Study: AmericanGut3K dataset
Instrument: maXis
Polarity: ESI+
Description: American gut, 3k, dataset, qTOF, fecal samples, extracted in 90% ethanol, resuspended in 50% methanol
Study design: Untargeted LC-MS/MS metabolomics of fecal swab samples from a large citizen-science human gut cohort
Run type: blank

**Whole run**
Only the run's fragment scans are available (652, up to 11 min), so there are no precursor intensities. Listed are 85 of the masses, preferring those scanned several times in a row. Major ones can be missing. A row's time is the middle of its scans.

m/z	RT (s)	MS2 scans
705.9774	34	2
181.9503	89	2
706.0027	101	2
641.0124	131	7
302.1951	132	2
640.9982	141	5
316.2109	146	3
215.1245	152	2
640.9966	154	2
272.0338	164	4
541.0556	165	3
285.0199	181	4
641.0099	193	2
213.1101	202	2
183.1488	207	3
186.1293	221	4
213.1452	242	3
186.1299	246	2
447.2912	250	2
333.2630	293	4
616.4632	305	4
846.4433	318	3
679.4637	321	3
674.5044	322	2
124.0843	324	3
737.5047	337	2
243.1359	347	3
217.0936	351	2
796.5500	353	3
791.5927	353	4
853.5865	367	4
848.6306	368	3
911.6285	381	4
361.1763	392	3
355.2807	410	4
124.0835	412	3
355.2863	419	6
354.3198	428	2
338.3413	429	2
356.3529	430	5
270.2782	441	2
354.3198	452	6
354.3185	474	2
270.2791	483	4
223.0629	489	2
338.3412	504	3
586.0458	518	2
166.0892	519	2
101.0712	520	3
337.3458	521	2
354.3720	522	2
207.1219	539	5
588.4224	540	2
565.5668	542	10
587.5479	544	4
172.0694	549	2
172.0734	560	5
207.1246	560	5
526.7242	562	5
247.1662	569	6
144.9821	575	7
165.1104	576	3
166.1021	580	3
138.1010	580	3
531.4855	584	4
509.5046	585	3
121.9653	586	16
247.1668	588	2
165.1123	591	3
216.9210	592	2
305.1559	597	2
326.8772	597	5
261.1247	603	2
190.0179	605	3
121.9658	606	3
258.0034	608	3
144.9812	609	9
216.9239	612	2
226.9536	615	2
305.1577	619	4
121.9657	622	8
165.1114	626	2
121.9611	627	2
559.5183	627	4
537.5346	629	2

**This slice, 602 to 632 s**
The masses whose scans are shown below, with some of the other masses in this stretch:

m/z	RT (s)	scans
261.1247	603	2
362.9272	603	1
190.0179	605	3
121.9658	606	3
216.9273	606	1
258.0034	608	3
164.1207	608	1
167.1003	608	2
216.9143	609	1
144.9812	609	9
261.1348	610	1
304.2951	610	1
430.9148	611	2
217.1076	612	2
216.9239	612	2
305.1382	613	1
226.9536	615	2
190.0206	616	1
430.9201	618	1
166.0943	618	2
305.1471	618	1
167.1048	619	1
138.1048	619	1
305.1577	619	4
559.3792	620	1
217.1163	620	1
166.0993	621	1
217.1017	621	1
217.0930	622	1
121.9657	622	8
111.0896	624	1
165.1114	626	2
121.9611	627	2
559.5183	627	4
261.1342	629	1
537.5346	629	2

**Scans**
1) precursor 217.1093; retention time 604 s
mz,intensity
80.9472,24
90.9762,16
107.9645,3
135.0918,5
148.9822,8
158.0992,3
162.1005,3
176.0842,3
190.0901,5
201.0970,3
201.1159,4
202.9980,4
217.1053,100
Likely inorganic or metal-containing ion. A better scan would help confirm this. Confidence 0.64.

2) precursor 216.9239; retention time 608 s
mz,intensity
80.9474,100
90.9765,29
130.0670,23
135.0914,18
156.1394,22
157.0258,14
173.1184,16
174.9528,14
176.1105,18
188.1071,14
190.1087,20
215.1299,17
Probably not a sample metabolite as such: salt cluster ion, C2H2O4ClNa4+. A better scan would help confirm this. Confidence 0.95.

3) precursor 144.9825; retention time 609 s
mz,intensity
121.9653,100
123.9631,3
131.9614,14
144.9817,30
Likely inorganic or metal-containing ion. Confidence 0.80.

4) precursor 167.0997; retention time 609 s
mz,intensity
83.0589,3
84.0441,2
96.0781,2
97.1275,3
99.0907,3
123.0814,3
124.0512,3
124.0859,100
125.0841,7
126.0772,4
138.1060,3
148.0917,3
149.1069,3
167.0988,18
C8H12N3O+; most likely C8H11N3O as [M+H]+. No structure assigned. What was isolated is the M+1 isotope of that ion. Confidence 0.85.

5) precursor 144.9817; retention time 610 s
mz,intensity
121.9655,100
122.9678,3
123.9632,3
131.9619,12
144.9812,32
Likely inorganic or metal-containing ion. Confidence 0.80.

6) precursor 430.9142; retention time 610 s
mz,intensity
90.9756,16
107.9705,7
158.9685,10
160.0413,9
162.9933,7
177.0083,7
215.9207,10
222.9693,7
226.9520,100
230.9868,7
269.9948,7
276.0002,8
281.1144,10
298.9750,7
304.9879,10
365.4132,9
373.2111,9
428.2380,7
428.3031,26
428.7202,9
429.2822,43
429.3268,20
Likely salt cluster ion. A better scan would help confirm this. Confidence 0.61.

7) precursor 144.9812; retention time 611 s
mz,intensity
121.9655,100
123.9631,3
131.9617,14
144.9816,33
Likely inorganic or metal-containing ion. Confidence 0.80.

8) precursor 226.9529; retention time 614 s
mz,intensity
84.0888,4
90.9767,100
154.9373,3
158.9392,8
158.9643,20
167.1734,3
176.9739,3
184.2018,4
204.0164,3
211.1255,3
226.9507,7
Likely salt cluster ion. Confidence 0.97.

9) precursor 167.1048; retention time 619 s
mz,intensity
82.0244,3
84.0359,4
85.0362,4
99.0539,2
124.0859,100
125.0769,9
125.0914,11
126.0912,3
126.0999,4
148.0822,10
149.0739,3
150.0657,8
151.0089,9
Ion formula probably C6H11N6+. A better scan would help confirm this.

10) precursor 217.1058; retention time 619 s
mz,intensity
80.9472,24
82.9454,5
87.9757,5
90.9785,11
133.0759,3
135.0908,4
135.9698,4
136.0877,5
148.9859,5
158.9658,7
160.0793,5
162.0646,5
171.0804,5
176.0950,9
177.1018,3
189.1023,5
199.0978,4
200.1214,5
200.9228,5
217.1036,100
Likely inorganic or metal-containing ion. A better scan would help confirm this. Confidence 0.71.

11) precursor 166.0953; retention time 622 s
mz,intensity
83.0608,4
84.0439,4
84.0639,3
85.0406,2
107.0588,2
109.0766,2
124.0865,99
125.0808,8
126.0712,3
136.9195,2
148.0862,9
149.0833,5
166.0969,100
C8H12N3O+; most likely C8H11N3O as [M+H]+. No structure assigned. Confidence 0.86.
Peak assignments: 84.0439: C4H6NO+ loss of C4H6N2; 124.0865: C6H10N3+ loss of C2H2O; 148.0862: C8H10N3+ loss of H2O; 166.0969: C8H12N3O+ precursor
Candidates for C8H11N3O [M+H]+, with the chance of each: 8% CC(=O)Nc1ccc(C)c(N)n1 (in silico); 4% CC(=O)Nc1cc(C)cc(N)n1 (in silico); 3% CC(=O)Nc1nc(N)ccc1C (in silico); 85% not listed

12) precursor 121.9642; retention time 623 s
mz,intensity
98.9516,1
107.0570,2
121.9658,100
Likely inorganic or metal-containing ion. A better scan would help confirm this. Confidence 0.70.

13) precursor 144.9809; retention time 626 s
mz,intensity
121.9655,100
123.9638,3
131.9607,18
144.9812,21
Likely inorganic or metal-containing ion. Confidence 0.80.

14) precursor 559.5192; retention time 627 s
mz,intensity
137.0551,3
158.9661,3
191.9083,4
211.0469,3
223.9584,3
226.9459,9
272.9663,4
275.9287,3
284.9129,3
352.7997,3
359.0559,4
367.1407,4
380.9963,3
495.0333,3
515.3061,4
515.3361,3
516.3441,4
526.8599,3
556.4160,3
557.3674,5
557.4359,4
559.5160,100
Ion formula probably C34H68N2NaO2+. This ion alone may not settle the call.

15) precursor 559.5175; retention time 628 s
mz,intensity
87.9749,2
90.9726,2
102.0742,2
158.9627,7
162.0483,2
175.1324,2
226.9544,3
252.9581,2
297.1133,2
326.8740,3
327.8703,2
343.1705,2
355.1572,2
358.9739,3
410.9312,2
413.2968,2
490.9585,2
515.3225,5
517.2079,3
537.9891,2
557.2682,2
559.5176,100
Ion formula probably C34H68N2NaO2+. This ion alone may not settle the call.

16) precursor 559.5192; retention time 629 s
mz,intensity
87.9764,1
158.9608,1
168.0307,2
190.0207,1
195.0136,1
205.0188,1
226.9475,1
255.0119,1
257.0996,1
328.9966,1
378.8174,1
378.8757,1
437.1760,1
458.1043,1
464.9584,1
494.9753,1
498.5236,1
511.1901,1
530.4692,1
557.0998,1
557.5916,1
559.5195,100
Ion formula probably C34H68N2NaO2+. This ion alone may not settle the call.

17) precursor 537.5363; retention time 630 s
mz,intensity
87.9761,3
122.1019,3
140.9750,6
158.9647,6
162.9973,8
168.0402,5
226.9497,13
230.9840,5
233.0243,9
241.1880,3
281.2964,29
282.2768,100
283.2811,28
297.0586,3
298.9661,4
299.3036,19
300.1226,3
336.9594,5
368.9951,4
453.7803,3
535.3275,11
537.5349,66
Tentatively N-[2-(hexadecanoylamino)ethyl]hexadecanamide, CCCCCCCCCCCCCCCC(=O)NCCNC(=O)CCCCCCCCCCCCCCC or a related isomer (C34H68N2O2, [M+H]+). Confidence 0.66.
Peak assignments: 282.2768: C18H36NO+; 299.3036: C18H39N2O+; 537.5349: C34H69N2O2+ precursor

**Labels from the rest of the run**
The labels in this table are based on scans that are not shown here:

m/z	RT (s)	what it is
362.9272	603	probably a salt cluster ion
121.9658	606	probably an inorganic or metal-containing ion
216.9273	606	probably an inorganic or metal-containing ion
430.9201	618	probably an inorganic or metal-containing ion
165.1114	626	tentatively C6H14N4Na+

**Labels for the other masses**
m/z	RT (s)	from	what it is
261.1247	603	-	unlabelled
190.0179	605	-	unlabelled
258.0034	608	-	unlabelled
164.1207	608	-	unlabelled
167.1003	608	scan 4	perhaps an isotope peak of C8H12N3O+
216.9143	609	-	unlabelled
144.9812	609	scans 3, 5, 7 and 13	probably an inorganic or metal-containing ion
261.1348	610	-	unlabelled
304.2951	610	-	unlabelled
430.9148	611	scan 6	probably a salt cluster ion
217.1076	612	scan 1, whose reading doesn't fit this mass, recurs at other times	unlabelled (perhaps background, or a peak's tail)
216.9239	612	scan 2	probably a salt cluster ion
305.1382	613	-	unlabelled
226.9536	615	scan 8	probably a salt cluster ion
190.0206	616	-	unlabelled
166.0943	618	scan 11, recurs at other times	probably C8H11N3O [M+H]+ (perhaps background, or a peak's tail)
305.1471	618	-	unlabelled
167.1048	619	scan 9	tentatively C6H11N6+
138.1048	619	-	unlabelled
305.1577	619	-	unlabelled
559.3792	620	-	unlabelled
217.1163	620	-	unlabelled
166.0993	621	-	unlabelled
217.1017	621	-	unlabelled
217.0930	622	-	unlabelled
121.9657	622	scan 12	probably an inorganic or metal-containing ion
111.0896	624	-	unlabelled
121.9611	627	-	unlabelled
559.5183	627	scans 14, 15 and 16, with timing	probably [M+Na]+ of the molecule that gives 537.5346 (tentatively N-[2-(hexadecanoylamino)ethyl]hexadecanamide or an isomer), usually a lab contaminant
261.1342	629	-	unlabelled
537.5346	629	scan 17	tentatively N-[2-(hexadecanoylamino)ethyl]hexadecanamide or an isomer, C34H68N2O2 [M+H]+, usually a lab contaminant

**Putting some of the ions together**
- At 629 s, 2 masses probably come from one molecule, tentatively N-[2-(hexadecanoylamino)ethyl]hexadecanamide or an isomer (C34H68N2O2), usually a lab contaminant: 537.5346 [M+H]+ and 559.5183 [M+Na]+.